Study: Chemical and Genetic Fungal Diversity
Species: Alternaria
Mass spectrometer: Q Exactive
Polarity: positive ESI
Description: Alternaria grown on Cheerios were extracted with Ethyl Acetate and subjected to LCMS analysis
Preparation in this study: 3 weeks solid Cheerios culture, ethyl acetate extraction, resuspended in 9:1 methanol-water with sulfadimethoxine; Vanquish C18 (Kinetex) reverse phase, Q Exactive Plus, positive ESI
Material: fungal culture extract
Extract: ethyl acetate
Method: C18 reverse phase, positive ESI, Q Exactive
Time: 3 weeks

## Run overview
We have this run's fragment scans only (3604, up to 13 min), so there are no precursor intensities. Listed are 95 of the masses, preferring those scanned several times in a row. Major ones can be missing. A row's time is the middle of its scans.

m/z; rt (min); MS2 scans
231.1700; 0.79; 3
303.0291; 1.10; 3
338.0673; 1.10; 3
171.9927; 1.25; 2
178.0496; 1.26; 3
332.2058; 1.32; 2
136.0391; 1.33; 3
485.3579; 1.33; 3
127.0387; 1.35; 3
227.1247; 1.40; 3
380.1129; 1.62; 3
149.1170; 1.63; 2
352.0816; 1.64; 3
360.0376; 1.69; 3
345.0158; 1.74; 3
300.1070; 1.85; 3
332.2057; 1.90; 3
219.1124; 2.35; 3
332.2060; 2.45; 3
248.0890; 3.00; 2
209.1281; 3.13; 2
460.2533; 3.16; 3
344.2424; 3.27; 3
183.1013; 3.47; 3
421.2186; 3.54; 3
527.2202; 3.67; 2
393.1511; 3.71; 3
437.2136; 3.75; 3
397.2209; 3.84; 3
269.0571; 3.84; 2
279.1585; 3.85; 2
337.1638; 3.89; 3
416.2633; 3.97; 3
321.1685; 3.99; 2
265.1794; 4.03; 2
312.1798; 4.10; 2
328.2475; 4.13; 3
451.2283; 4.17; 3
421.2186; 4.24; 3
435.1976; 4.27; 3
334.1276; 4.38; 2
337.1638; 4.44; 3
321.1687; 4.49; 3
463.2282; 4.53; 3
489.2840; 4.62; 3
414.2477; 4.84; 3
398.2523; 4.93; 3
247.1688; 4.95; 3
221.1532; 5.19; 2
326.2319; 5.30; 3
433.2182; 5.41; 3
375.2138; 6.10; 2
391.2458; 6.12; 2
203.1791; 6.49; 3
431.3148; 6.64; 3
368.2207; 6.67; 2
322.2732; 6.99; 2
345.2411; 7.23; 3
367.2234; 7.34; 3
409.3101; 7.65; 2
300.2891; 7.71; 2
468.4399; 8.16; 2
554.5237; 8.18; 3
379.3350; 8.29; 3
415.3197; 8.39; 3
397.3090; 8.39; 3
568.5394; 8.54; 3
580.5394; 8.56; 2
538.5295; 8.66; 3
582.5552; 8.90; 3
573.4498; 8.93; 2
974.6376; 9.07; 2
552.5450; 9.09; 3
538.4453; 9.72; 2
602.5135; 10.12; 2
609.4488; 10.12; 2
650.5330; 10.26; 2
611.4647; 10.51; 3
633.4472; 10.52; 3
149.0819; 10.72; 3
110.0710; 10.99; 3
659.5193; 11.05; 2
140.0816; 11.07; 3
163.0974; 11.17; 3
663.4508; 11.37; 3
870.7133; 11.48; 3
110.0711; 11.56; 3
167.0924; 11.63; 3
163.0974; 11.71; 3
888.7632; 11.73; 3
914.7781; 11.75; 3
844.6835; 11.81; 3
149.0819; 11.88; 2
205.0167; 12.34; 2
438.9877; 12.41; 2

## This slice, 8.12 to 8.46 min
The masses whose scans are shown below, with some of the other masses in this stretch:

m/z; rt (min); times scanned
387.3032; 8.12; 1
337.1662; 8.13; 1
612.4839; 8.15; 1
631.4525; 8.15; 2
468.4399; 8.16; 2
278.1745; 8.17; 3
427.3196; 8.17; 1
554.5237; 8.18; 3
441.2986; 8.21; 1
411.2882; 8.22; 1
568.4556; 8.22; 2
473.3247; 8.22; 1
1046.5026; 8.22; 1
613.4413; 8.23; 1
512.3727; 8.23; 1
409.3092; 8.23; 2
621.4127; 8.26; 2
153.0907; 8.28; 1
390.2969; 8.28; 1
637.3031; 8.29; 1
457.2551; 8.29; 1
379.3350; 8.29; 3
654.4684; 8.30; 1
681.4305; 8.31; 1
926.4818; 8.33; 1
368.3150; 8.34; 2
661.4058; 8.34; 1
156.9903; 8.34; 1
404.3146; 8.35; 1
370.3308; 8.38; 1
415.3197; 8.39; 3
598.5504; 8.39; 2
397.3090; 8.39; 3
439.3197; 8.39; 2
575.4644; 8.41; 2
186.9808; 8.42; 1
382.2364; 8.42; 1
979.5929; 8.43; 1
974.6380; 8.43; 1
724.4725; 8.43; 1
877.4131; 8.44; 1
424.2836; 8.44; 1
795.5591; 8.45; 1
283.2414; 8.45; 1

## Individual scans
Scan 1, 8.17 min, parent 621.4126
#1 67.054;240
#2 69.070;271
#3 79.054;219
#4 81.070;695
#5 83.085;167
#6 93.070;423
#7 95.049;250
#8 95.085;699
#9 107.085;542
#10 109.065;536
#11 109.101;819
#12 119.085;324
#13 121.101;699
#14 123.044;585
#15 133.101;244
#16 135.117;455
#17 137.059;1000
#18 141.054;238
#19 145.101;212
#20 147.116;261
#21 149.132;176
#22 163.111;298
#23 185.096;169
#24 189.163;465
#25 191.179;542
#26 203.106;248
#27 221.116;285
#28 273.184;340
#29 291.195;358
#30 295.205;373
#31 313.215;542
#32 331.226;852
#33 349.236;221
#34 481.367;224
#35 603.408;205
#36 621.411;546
Ion formula probably C39H57O6+. (p = 0.59).
Peak assignments: 621.411: precursor; 481.367: C32H49O3+; 349.236: C21H33O4+; 331.226: C21H31O3+; 313.215: C21H29O2+; 295.205: C21H27O+; 291.195: C18H27O3+; 273.184: C18H25O2+; 221.116: C13H17O3+; 203.106: C13H15O2+; 191.179: C14H23+; 189.163: C14H21+; 185.096: C13H13O+; 163.111: C11H15O+; 149.132: C11H17+; 145.101: C11H13+; 141.054: C7H9O3+; 137.059: C8H9O2+; 135.117: C10H15+; 123.044: C7H7O2+; 119.085: C9H11+; 109.101: C8H13+; 109.065: C7H9O+; 107.085: C8H11+; 95.085: C7H11+; 95.049: C6H7O+; 93.070: C7H9+; 83.085: C6H11+; 81.070: C6H9+; 79.054: C6H7+; 69.070: C5H9+; 67.054: C5H7+

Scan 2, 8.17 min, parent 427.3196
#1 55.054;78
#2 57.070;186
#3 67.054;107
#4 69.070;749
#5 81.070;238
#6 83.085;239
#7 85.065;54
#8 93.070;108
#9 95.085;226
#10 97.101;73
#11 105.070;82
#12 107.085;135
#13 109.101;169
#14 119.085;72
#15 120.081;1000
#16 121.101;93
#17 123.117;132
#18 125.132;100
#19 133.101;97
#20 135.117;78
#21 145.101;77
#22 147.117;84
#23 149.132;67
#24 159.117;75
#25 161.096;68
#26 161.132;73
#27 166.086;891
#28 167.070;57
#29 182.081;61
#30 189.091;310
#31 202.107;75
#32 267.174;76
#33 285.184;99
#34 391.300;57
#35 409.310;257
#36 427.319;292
Precursor loses H2O to 409.310. Fragments with one fitting formula: 167.070 C9H11O3+, 161.132 C12H17+, 159.117 C12H15+, 149.132 C11H17+, 145.101 C11H13+, 135.117 C10H15+, 125.132 C9H17+, 123.117 C9H15+, 120.081 C8H10N+, 119.085 C9H11+, 109.101 C8H13+, 107.085 C8H11+, 105.070 C8H9+, 97.101 C7H13+, 95.085 C7H11+, 93.070 C7H9+, 85.065 C5H9O+, 83.085 C6H11+, 81.070 C6H9+, 69.070 C5H9+, 67.054 C5H7+, 57.070 C4H9+, 55.054 C4H7+. Commonly read as 120.081 (phenylalanine immonium), though other structures fit. No formula scored well. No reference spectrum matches.

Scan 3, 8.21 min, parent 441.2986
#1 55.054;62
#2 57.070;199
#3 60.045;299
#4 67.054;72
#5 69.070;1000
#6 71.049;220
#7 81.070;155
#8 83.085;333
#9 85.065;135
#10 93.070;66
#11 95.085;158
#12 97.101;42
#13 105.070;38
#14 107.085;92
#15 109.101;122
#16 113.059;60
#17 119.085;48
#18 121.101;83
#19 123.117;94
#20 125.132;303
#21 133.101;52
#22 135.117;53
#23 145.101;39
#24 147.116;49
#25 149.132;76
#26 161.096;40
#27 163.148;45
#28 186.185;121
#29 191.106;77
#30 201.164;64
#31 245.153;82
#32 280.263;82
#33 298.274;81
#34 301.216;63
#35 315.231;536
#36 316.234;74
C28H41O4+; most likely C28H40O4 as [M+H]+. No structure assigned. (p = 0.74).
Chance of each structure for C28H40O4 [M+H]+: Jiangxienone, CC(C)C(C)C=CC(C)C1CCC2C(=CC(=O)OC3(C)CCC=CC3=O)C(=O)CCC21C 16%; not listed 84%
Peak assignments: 315.231: C21H31O2+; 301.216: C20H29O2+; 245.153: C16H21O2+; 201.164: C15H21+; 191.106: C12H15O2+; 163.148: C12H19+; 149.132: C11H17+; 135.117: C10H15+; 125.132: C9H17+; 123.117: C9H15+; 119.085: C9H11+; 113.059: C6H9O2+; 109.101: C8H13+; 107.085: C8H11+; 97.101: C7H13+; 95.085: C7H11+; 93.070: C7H9+; 85.065: C5H9O+; 83.085: C6H11+; 81.070: C6H9+; 71.049: C4H7O+; 69.070: C5H9+; 67.054: C5H7+; 57.070: C4H9+; 55.054: C4H7+

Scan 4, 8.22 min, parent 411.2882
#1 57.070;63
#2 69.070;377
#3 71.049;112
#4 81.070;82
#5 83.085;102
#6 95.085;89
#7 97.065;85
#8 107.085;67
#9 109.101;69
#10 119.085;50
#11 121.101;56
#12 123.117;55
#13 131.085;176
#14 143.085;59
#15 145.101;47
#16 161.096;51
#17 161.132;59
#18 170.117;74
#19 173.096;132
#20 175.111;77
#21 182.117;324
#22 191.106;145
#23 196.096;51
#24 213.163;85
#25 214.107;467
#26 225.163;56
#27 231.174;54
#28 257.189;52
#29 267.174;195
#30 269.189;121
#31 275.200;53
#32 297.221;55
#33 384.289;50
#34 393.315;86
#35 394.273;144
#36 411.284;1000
Fragments with one fitting formula: 170.117 C9H16NO2+, 161.132 C12H17+, 145.101 C11H13+, 143.085 C11H11+, 131.085 C10H11+, 123.117 C9H15+, 119.085 C9H11+, 109.101 C8H13+, 107.085 C8H11+, 97.065 C6H9O+, 95.085 C7H11+, 83.085 C6H11+, 81.070 C6H9+, 71.049 C4H7O+, 69.070 C5H9+, 57.070 C4H9+. No formula scored well. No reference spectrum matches.

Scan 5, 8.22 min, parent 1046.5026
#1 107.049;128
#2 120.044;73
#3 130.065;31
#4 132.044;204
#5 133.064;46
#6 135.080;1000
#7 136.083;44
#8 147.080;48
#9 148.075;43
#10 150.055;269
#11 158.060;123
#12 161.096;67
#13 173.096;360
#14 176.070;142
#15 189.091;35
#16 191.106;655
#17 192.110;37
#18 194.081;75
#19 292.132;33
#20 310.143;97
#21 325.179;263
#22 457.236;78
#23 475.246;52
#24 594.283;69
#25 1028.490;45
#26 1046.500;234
C64H72NO12+; most likely C64H71NO12 as [M+H]+. No structure assigned. (p = 0.78).
Chance of each structure for C64H71NO12 [M+H]+: CC(C)(c1ccc(OCC(O)CNc2ccccc2C(=O)O)cc1)c1ccc(OCC(O)COc2ccc(C(C)(C)c3ccc(OCC(O)COc4ccc(C(C)(C)c5ccc(OCC6CO6)cc5)cc4)cc3)cc2)cc1 (in silico) 20%; not listed 80%
Peak assignments: 1046.500: precursor; 1028.490: C64H70NO11+ (H2O lost); 594.283: C37H40NO6+; 475.246: C30H35O5+; 457.236: C30H33O4+; 325.179: C21H25O3+; 310.143: C19H20NO3+; 194.081: C10H12NO3+; 191.106: C12H15O2+; 176.070: C10H10NO2+; 173.096: C12H13O+; 161.096: C11H13O+; 158.060: C10H8NO+; 150.055: C8H8NO2+; 148.075: C9H10NO+; 147.080: C10H11O+; 135.080: C9H11O+; 133.064: C9H9O+; 132.044: C8H6NO+; 120.044: C7H6NO+; 107.049: C7H7O+

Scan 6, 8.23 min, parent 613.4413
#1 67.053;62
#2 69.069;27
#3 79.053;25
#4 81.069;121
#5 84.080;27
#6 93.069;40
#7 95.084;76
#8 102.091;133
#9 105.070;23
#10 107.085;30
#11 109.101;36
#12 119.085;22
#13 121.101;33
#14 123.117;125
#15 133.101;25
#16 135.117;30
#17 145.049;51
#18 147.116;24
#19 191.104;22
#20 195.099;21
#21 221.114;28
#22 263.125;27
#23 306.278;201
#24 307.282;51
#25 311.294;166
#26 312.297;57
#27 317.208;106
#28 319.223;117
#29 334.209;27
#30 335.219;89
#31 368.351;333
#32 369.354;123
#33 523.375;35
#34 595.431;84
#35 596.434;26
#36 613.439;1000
Precursor loses H2O to 595.431. Fragments with one fitting formula: 145.049 C6H9O4+, 135.117 C10H15+, 123.117 C9H15+, 119.085 C9H11+, 109.101 C8H13+, 107.085 C8H11+, 105.070 C8H9+, 102.091 C5H12NO+. No formula scored well. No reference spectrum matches.

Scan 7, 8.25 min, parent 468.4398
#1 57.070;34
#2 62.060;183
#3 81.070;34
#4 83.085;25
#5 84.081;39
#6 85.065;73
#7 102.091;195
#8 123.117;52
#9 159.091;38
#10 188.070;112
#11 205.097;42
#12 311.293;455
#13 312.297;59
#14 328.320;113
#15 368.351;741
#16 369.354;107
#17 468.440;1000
[M+H]+ of C29H57NO3; probably CCCCCCCCCCCCCCCCCC(=O)OCCN1C(C)(C)CC(O)CC1(C)C or a near isomer. (p = 0.70).
Peak assignments: 468.440: precursor; 368.351: C23H46NO2+; 328.320: C20H42NO2+; 311.293: C20H39O2+; 123.117: C9H15+; 102.091: C5H12NO+; 85.065: C5H9O+; 84.081: C5H10N+; 81.070: C6H9+; 62.060: C2H8NO+; 57.070: C4H9+

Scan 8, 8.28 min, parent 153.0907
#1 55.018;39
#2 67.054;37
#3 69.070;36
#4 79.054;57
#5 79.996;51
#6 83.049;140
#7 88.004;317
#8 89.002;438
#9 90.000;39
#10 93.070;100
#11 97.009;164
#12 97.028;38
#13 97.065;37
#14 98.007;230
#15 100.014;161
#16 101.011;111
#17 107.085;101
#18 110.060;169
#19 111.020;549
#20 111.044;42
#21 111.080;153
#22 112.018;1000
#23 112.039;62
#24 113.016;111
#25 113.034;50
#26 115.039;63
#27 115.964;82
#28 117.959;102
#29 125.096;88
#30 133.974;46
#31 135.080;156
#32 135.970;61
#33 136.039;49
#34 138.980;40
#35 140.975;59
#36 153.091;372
The ion is C9H13O2+. This scan alone may not settle the call. Much of the strong signal is not assigned to this ion.

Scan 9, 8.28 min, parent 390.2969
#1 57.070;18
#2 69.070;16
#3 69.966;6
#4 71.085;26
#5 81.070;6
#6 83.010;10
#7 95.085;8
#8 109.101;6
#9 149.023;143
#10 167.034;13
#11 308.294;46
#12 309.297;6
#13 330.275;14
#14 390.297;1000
Ion formula probably C22H41NNaO3+.

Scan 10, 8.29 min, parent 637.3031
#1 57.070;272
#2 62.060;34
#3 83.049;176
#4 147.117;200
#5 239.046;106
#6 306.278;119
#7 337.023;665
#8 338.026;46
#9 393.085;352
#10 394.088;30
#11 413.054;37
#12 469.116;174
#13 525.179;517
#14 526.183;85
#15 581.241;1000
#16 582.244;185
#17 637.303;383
Ion formula probably C33H51O8P2+. (p = 0.58).
Chance of each structure for C33H50O8P2 [M+H]+: CC(C)(C)c1ccc(OP2(=O)OCC3(CO2)COP(=O)(Oc2ccc(C(C)(C)C)cc2C(C)(C)C)OC3)c(C(C)(C)C)c1 47%; not listed 53%
Peak assignments: 637.303: precursor; 581.241: C29H43O8P2+ (C4H8 lost); 525.179: C25H35O8P2+; 469.116: C21H27O8P2+; 393.085: C15H23O8P2+; 337.023: C11H15O8P2+; 239.046: C11H12O4P+; 83.049: C5H7O+; 57.070: C4H9+

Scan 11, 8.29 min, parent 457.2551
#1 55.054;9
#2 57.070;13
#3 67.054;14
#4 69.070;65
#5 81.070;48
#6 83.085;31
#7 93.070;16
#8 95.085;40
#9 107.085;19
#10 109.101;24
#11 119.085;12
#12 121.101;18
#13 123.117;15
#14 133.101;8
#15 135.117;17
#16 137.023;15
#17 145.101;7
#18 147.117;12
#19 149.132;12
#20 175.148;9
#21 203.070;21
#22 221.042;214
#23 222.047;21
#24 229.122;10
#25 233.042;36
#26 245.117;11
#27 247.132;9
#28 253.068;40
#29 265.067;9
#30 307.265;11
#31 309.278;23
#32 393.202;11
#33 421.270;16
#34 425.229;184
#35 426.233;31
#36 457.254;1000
Ion formula probably C25H38NaO6+. (p = 0.61).
Peak assignments: 457.254: precursor; 425.229: C24H34NaO5+ (CH4O lost); 265.067: C11H14NaO6+; 253.068: C10H14NaO6+; 247.132: C15H19O3+; 245.117: C15H17O3+; 233.042: C10H10NaO5+; 229.122: C15H17O2+; 221.042: C9H10NaO5+; 203.070: C12H11O3+; 175.148: C13H19+; 149.132: C11H17+; 137.023: C7H5O3+; 135.117: C10H15+; 123.117: C9H15+; 119.085: C9H11+; 109.101: C8H13+; 107.085: C8H11+; 95.085: C7H11+; 93.070: C7H9+; 83.085: C6H11+; 81.070: C6H9+; 69.070: C5H9+; 67.054: C5H7+; 57.070: C4H9+; 55.054: C4H7+

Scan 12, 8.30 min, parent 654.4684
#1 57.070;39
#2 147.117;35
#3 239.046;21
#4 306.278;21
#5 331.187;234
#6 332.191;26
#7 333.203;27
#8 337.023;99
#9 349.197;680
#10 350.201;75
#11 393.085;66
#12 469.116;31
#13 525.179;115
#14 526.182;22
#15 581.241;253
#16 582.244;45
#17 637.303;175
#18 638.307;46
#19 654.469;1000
Fragments with one fitting formula: 57.070 C4H9+. No formula scored well. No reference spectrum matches.

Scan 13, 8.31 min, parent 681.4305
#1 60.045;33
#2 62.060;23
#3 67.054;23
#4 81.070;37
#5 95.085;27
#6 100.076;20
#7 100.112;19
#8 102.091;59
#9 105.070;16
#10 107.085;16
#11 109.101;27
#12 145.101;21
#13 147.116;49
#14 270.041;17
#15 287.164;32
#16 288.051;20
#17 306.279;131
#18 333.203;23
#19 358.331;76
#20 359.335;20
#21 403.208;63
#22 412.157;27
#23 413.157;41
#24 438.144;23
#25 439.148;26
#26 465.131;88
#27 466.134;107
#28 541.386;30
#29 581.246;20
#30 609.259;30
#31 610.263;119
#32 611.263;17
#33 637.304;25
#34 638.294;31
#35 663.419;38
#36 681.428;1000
Precursor loses H2O to 663.419. Fragments with one fitting formula: 145.101 C11H13+, 109.101 C8H13+, 107.085 C8H11+, 105.070 C8H9+, 102.091 C5H12NO+, 100.112 C6H14N+, 100.076 C5H10NO+, 95.085 C7H11+, 81.070 C6H9+, 67.054 C5H7+, 62.060 C2H8NO+, 60.045 C2H6NO+. No formula scored well. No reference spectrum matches.

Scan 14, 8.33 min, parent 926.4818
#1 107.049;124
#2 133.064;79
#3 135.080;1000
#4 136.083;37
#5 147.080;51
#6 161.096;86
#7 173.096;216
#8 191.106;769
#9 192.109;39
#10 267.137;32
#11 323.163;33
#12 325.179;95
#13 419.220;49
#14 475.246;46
Tentatively CC(C)(c1ccc(OCC(O)COc2ccc(C(C)(C)c3ccc(OCC4CO4)cc3)cc2)cc1)c1ccc(OCC(O)COc2ccc(C(C)(C)c3ccc(OCC4CO4)cc3)cc2)cc1 (C57H64O10, [M+NH4]+). (p = 0.65). Class: Benzene and substituted derivatives.
Chance of each structure for C57H64O10 [M+NH4]+: CC(C)(c1ccc(OCC(O)COc2ccc(C(C)(C)c3ccc(OCC4CO4)cc3)cc2)cc1)c1ccc(OCC(O)COc2ccc(C(C)(C)c3ccc(OCC4CO4)cc3)cc2)cc1 65%; not listed 35%
Peak assignments: 475.246: C30H35O5+; 419.220: C27H31O4+; 325.179: C21H25O3+; 191.106: C12H15O2+; 173.096: C12H13O+; 161.096: C11H13O+; 147.080: C10H11O+; 135.080: C9H11O+; 133.064: C9H9O+; 107.049: C7H7O+

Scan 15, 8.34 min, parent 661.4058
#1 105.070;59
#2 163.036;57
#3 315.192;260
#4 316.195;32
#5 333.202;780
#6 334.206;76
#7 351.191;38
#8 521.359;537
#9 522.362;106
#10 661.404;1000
C39H58NaO7+; most likely C39H58O7 as [M+Na]+. No structure assigned. (p = 0.78).
Peak assignments: 661.404: precursor; 521.359: C32H50NaO4+; 333.202: C18H30NaO4+; 315.192: C18H28NaO3+; 163.036: C7H8NaO3+; 105.070: C8H9+

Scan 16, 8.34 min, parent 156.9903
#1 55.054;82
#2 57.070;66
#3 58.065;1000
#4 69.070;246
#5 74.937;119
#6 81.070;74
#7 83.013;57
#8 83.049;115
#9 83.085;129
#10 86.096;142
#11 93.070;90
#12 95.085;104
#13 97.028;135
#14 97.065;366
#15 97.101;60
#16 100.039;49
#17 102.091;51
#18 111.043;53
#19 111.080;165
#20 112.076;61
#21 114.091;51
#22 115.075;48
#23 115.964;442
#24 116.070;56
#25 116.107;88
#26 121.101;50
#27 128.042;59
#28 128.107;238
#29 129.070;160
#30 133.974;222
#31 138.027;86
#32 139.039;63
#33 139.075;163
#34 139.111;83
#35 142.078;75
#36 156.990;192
Fragments with one fitting formula: 83.013 C4H3O2+. No formula scored well. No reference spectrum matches.

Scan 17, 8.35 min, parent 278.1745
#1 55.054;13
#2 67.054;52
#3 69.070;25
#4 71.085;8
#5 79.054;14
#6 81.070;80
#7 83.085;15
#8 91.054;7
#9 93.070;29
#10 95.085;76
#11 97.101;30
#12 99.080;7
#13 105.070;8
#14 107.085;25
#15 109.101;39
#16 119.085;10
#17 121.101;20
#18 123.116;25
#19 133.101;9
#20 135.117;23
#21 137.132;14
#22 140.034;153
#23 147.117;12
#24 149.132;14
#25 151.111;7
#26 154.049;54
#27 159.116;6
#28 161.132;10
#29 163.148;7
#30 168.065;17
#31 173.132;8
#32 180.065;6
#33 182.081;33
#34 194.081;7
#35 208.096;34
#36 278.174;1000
C16H24NO3+; most likely C16H23NO3 as [M+H]+. No structure assigned. (p = 0.89).
Chance of each structure for C16H23NO3 [M+H]+: Cordypyridone B, C=CC1(C)CC(C)CC(C)C1c1c(O)ccn(O)c1=O 33%; CC1CC(C)C2c3c(ccn(O)c3=O)OC(C)C2(C)C1 16%; C=CCC1CC(C)CC(C)C1c1c(O)ccn(O)c1=O 12%; Hypocrellutin A, CC1CC(C)C2c3c(ccn(O)c3=O)OC(C)(C1)C2C 10%; not listed 29%
Peak assignments: 278.174: precursor; 208.096: C11H14NO3+ (C5H10 lost); 194.081: C10H12NO3+ (C6H12 lost); 182.081: C9H12NO3+ (C7H12 lost); 180.065: C9H10NO3+ (C7H14 lost); 173.132: C13H17+; 168.065: C8H10NO3+; 163.148: C12H19+; 161.132: C12H17+; 159.116: C12H15+; 154.049: C7H8NO3+; 151.111: C10H15O+; 149.132: C11H17+; 140.034: C6H6NO3+; 137.132: C10H17+; 135.117: C10H15+; 123.116: C9H15+; 119.085: C9H11+; 109.101: C8H13+; 107.085: C8H11+; 105.070: C8H9+; 99.080: C6H11O+; 97.101: C7H13+; 95.085: C7H11+; 93.070: C7H9+; 91.054: C7H7+; 83.085: C6H11+; 81.070: C6H9+; 79.054: C6H7+; 71.085: C5H11+; 69.070: C5H9+; 67.054: C5H7+; 55.054: C4H7+

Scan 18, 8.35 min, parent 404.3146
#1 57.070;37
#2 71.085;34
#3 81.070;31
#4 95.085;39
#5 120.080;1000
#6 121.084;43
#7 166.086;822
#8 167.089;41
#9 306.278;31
[M+H]+ of C25H41NO3; probably Phe-C16:0, CCCCCCCCCCCCCCCC(=O)NC(Cc1ccccc1)C(=O)O or a near isomer. (p = 0.82).
Peak assignments: 166.086: C9H12NO2+; 120.080: C8H10N+

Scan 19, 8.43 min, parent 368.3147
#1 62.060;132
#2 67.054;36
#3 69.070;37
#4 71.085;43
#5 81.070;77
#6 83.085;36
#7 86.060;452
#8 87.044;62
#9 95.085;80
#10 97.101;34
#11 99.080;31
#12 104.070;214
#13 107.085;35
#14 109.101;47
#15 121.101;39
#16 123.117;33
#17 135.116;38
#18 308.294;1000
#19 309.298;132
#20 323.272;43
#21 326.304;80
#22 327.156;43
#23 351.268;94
Tentatively the lipid FA 19:1 amide of beta-alanine (C22H41NO3, [M+H]+). (p = 0.69).
Peak assignments: 326.304: C20H40NO2+ (C2H2O lost); 308.294: C20H38NO+ (C2H4O2 lost); 109.101: C8H13+; 104.070: C4H10NO2+; 95.085: C7H11+; 87.044: C4H7O2+; 86.060: C4H8NO+; 81.070: C6H9+; 71.085: C5H11+; 62.060: C2H8NO+

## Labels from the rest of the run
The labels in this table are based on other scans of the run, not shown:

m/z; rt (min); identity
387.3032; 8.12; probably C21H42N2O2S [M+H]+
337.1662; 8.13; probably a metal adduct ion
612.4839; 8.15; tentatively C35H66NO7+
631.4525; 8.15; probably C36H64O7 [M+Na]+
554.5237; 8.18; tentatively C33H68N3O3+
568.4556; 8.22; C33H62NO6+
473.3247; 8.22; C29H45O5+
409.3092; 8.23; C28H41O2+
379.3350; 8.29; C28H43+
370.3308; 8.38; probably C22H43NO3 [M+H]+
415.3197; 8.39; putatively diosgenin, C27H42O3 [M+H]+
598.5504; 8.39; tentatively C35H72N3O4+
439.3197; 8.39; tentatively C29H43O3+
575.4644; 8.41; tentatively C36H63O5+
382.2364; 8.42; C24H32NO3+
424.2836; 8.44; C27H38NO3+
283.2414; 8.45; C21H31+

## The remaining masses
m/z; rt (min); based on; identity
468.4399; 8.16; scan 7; likely CCCCCCCCCCCCCCCCCC(=O)OCCN1C(C)(C)CC(O)CC1(C)C or an isomer, C29H57NO3 [M+H]+, usually a lab contaminant
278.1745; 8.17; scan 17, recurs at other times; probably C16H23NO3 [M+H]+ (perhaps background, or a peak's tail)
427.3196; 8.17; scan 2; unlabelled
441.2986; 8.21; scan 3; probably C28H40O4 [M+H]+
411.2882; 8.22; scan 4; unlabelled
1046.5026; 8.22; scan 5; probably C64H71NO12 [M+H]+
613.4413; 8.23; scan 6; unlabelled
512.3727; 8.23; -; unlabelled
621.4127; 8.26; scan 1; tentatively C39H57O6+
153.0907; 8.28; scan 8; probably C9H13O2+ (the spectrum may be mixed)
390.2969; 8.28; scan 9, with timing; probably [M+Na]+ of the molecule that gives 368.3150 (tentatively FA 19:1 amide of beta-alanine)
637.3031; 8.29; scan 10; tentatively C33H51O8P2+
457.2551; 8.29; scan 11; tentatively C25H38NaO6+
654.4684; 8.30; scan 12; unlabelled
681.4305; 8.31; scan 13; unlabelled
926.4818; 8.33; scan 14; tentatively CC(C)(c1ccc(OCC(O)COc2ccc(C(C)(C)c3ccc(OCC4CO4)cc3)cc2)cc1)c1ccc(OCC(O)COc2ccc(C(C)(C)c3ccc(OCC4CO4)cc3)cc2)cc1, C57H64O10 [M+NH4]+, usually a lab contaminant
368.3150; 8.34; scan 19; tentatively FA 19:1 amide of beta-alanine, C22H41NO3 [M+H]+
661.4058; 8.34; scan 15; probably C39H58O7 [M+Na]+
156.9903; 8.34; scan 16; unlabelled
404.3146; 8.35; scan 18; likely Phe-C16:0 or an isomer, C25H41NO3 [M+H]+
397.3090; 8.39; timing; probably [M+H-H2O]+ of the molecule that gives 415.3197 (putatively diosgenin)
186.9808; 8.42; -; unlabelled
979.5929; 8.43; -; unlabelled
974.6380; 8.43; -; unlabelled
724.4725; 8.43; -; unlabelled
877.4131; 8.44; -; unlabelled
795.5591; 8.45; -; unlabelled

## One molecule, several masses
- At 8.34 min, 2 masses probably come from one molecule, tentatively FA 19:1 amide of beta-alanine (C22H41NO3): 368.3150 [M+H]+ and 390.2969 [M+Na]+.
- At 8.39 min, 2 masses probably come from one molecule, putatively diosgenin (C27H42O3): 415.3197 [M+H]+ and 397.3090 [M+H-H2O]+.